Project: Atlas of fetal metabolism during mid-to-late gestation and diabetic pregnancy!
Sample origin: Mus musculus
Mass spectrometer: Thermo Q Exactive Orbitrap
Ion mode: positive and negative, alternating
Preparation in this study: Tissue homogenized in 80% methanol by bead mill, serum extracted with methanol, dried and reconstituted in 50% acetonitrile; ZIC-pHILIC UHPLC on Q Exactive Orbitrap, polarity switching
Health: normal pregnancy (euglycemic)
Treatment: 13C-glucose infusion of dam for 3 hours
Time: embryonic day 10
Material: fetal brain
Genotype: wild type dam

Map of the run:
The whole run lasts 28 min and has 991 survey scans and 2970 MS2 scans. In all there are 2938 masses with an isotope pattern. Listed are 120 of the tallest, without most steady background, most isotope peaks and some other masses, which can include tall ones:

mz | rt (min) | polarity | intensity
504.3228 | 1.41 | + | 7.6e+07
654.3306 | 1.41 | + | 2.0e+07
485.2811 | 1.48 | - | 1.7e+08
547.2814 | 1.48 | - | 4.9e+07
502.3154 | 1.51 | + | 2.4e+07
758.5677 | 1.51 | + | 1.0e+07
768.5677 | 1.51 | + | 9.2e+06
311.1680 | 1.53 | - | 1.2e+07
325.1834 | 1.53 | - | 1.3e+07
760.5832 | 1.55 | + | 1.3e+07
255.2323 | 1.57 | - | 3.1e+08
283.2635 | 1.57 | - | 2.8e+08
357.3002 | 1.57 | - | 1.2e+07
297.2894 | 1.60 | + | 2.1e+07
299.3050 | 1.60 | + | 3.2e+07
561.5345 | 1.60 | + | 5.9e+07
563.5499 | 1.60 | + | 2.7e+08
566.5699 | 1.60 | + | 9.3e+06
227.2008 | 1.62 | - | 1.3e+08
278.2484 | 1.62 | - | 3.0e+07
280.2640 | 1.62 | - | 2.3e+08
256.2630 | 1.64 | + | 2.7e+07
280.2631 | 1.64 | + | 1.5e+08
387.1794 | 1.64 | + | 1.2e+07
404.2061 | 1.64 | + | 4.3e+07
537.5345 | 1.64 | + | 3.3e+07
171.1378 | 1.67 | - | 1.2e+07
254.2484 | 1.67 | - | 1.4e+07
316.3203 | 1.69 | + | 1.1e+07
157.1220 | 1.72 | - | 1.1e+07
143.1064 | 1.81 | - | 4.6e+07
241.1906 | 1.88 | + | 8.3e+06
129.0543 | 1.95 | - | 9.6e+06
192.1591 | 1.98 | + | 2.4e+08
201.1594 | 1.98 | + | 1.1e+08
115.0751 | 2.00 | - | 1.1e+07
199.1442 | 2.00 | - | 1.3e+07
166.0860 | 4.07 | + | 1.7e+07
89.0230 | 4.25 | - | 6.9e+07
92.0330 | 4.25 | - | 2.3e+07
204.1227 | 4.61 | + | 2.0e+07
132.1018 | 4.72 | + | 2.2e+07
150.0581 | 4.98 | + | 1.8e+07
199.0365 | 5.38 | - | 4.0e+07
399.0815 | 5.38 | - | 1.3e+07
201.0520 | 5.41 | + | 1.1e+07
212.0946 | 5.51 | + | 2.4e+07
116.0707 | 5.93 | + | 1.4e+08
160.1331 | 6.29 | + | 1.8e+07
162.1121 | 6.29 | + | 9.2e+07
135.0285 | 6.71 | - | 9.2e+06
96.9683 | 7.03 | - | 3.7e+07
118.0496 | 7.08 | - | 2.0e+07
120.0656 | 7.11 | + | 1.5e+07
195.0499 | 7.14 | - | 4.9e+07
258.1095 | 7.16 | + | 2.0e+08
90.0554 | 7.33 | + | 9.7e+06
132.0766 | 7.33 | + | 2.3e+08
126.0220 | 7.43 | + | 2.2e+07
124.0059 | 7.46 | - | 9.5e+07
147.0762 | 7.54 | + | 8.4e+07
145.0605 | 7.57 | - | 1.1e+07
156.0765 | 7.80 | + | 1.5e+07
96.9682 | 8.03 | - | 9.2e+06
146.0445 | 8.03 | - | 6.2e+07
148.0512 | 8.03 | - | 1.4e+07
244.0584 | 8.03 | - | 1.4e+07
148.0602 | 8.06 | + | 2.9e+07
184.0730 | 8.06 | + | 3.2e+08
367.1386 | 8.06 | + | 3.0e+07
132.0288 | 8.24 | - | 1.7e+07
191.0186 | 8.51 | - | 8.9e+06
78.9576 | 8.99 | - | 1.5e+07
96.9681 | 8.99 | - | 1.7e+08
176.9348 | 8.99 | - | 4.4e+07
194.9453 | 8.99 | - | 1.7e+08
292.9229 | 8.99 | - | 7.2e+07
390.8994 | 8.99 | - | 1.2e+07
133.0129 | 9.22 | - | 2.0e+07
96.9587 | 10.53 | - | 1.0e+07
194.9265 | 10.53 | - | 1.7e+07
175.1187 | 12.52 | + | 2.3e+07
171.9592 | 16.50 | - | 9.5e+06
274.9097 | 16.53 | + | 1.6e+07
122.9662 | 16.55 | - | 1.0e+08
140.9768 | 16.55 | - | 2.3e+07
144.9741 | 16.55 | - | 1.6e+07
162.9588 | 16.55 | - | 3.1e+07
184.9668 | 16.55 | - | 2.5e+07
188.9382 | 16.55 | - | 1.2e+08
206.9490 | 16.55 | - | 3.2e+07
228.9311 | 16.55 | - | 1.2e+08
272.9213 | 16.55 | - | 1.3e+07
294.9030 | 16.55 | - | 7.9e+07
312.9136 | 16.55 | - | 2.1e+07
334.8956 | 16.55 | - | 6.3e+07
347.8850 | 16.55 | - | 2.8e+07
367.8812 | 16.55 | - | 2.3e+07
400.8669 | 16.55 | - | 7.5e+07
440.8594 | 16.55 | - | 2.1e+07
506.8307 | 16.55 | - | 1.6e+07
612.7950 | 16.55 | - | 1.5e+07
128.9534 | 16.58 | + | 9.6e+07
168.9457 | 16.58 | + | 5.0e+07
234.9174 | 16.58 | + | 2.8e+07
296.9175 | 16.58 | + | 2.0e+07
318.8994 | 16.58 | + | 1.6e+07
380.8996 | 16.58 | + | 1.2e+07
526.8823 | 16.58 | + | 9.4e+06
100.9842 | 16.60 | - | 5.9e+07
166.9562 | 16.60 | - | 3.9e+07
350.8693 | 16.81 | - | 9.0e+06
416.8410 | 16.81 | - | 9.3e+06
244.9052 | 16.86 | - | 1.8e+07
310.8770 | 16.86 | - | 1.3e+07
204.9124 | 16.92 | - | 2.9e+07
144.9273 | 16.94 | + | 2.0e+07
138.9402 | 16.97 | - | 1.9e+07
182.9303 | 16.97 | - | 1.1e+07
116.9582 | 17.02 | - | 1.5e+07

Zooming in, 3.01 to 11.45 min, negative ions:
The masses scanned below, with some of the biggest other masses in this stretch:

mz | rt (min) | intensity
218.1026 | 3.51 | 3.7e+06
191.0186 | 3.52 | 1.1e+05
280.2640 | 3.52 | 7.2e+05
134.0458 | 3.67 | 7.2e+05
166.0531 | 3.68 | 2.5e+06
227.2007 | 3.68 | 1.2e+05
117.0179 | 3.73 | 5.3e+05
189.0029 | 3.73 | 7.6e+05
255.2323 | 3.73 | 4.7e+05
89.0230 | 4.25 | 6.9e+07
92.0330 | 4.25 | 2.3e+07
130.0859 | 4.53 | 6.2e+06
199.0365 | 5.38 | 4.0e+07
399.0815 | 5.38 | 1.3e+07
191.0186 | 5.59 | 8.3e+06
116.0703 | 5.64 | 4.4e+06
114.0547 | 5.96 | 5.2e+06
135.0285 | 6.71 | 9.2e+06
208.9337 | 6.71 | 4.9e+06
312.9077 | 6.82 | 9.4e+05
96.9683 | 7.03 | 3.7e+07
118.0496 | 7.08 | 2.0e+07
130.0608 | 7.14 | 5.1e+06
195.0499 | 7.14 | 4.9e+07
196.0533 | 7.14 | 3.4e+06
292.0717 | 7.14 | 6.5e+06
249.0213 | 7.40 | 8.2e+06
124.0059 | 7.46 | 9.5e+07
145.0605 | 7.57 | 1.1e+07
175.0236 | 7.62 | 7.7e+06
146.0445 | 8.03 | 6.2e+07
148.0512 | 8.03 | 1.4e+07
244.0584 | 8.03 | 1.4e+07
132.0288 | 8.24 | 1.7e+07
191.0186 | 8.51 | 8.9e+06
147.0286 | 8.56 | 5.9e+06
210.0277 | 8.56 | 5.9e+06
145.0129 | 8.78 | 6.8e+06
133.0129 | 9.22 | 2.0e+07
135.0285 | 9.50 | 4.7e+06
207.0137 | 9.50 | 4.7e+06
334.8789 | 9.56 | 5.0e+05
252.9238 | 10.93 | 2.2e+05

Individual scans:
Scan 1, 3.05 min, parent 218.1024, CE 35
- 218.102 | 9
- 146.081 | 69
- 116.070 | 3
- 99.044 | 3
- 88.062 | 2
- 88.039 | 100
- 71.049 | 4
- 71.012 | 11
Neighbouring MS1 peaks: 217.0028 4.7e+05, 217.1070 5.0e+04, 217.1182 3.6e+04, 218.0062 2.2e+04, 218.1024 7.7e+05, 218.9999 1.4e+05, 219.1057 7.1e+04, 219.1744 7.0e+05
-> Ion formula C9H16NO5-; adduct and structure open.

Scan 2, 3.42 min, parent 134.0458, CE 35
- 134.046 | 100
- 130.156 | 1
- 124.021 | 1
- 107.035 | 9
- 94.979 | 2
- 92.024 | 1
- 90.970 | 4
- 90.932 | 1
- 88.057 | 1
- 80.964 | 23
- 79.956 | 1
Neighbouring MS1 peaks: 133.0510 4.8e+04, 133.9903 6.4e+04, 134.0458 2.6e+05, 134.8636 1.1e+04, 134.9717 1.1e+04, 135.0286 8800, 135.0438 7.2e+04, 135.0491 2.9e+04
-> Mass differences fit HCN to 107.035. Fragments with one fitting formula: 107.035 C3H7O4-.

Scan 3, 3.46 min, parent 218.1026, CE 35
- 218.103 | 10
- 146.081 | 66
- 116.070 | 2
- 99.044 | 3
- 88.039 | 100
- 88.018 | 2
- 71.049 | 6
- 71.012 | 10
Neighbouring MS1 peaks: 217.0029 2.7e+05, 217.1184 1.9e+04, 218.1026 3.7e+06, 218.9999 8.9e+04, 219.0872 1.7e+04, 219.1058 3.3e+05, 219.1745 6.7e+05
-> C9H17NO5, seen as [M-H]-; assigned to pantothenic acid, CC(C)(CO)C(O)C(=O)NCCC(=O)O.

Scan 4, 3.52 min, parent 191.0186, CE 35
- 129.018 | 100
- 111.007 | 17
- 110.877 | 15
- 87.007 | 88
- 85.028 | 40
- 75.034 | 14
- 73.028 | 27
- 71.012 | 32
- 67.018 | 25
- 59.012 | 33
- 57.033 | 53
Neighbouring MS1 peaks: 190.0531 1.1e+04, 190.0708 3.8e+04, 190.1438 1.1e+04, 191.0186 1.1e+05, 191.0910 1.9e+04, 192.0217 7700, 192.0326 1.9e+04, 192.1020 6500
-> Ion formula C6H7O7-; adduct and structure open.

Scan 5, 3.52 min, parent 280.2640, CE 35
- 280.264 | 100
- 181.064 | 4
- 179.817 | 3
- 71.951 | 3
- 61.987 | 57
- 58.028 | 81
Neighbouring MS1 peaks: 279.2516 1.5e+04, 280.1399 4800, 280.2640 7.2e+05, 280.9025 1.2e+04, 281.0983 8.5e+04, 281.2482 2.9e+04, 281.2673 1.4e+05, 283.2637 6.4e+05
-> Best ion formula, uncertain: C18H34NO-.

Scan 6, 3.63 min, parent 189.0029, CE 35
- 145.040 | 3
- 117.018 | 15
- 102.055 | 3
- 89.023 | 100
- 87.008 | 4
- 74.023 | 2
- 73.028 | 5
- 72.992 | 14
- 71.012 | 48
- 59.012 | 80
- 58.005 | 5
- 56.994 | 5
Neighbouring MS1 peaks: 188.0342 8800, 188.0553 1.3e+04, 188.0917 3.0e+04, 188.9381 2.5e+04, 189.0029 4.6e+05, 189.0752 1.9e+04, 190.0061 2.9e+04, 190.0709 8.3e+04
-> Best ion formula, uncertain: C6H5O7-. A better scan would help confirm this.

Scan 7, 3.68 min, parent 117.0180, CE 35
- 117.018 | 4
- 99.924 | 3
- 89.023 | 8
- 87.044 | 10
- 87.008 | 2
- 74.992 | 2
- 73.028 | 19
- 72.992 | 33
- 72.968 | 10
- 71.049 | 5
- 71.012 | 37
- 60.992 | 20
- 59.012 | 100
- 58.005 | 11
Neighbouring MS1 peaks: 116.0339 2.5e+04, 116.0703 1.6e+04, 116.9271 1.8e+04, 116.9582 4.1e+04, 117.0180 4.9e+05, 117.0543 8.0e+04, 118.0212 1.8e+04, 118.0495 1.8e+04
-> Mass differences fit CO2 to 73.028, CH2O2 to 71.012.

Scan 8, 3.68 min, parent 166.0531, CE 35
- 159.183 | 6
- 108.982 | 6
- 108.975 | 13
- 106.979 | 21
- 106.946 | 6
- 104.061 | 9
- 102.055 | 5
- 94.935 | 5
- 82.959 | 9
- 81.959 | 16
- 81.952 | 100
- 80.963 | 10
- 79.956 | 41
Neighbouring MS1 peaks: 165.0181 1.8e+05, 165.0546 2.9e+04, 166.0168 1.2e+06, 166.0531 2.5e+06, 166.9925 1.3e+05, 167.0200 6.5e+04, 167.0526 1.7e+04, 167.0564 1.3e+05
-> Reads as inorganic or metal-containing ion. (p = 0.80)

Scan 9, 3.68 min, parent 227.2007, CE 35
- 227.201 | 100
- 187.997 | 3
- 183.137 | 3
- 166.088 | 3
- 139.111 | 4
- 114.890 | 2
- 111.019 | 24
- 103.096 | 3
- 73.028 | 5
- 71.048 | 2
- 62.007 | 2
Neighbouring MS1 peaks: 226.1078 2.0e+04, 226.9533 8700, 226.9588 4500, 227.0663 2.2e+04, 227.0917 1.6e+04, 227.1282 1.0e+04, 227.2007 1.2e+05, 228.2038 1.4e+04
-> Best ion formula, uncertain: C14H27O2-. A better scan would help confirm this.

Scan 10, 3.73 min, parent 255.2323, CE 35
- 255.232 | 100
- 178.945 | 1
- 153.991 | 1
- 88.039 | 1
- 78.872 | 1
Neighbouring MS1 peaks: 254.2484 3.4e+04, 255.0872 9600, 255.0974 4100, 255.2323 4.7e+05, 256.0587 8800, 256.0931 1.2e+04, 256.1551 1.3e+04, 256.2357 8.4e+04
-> Ion formula C16H31O2-; adduct and structure open.

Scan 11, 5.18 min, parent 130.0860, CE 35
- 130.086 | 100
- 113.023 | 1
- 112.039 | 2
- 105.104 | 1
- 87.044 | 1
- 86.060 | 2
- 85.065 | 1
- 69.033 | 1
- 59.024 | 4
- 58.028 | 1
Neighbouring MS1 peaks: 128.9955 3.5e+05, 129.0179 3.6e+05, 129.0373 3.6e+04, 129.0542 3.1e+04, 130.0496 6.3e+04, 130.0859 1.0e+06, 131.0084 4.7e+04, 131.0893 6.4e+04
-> Mass differences fit CH3NO to 85.065.

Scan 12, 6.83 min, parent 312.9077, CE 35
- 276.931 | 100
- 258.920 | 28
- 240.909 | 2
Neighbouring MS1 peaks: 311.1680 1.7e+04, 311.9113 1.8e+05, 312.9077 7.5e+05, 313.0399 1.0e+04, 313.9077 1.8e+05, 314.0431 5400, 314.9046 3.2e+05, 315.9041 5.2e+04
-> Reads as inorganic or metal-containing ion. (p = 0.80)

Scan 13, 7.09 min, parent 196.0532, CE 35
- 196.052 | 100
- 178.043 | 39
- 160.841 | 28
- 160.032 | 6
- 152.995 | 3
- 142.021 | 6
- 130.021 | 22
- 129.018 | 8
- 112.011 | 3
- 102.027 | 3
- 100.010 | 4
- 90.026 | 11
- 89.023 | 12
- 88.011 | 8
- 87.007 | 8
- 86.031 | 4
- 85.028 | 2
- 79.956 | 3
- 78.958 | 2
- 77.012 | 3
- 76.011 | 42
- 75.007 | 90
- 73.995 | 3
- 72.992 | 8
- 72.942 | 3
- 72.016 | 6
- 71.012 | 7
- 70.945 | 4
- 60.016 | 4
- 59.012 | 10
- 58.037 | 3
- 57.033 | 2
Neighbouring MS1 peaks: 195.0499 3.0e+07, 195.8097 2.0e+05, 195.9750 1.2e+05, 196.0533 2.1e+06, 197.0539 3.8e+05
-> Best ion formula, uncertain: C6H11O7-. What was isolated is the M+1 isotope of that ion.

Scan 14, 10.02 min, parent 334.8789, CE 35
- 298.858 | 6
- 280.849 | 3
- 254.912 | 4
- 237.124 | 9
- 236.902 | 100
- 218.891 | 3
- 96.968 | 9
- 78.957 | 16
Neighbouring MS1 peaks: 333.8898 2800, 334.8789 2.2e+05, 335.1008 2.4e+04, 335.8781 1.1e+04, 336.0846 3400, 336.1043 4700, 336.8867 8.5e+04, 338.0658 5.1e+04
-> Reads as inorganic or metal-containing ion. (p = 0.80)

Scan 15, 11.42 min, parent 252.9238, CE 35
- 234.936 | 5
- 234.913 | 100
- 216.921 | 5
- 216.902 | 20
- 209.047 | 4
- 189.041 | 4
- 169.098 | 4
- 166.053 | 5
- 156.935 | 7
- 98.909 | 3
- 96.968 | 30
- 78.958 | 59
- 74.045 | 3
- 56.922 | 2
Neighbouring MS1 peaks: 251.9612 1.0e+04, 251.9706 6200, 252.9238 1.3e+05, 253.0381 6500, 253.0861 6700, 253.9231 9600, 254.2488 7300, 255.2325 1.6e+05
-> Reads as inorganic or metal-containing ion. (p = 0.80)

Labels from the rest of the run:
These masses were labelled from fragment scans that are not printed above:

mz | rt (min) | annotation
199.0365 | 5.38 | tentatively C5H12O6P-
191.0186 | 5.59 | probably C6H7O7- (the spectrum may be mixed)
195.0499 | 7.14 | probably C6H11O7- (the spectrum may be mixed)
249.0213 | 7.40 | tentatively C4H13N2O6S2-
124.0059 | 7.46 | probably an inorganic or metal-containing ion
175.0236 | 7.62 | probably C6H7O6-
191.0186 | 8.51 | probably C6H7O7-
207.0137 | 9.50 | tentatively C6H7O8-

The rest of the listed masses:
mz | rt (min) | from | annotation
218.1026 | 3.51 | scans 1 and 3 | likely pantothenic acid, C9H17NO5 [M-H]-
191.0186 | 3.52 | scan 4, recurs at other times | probably C6H7O7- (perhaps background, or a peak's tail)
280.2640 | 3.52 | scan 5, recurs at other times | tentatively C18H34NO- (perhaps background, or a peak's tail)
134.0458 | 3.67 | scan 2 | unassigned
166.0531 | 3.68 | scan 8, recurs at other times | probably an inorganic or metal-containing ion (perhaps background, or a peak's tail)
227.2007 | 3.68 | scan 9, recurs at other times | tentatively C14H27O2- (perhaps background, or a peak's tail)
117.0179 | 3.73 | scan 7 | unassigned
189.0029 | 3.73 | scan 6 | tentatively C6H5O7-
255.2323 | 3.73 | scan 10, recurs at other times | probably C16H31O2- (perhaps background, or a peak's tail)
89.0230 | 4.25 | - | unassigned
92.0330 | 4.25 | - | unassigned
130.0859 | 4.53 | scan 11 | unassigned
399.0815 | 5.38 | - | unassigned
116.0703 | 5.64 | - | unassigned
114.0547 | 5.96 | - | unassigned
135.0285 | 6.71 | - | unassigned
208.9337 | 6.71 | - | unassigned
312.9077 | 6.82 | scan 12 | probably an inorganic or metal-containing ion
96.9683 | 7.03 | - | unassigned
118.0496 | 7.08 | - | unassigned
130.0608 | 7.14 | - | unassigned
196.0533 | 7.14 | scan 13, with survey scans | probably an isotope peak of 195.0499
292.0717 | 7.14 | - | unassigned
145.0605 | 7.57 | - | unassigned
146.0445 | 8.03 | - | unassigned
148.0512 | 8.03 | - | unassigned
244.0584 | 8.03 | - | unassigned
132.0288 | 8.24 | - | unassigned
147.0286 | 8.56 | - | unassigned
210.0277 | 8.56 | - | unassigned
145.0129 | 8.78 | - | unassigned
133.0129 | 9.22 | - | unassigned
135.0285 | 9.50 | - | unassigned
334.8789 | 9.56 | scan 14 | probably an inorganic or metal-containing ion
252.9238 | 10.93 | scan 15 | probably an inorganic or metal-containing ion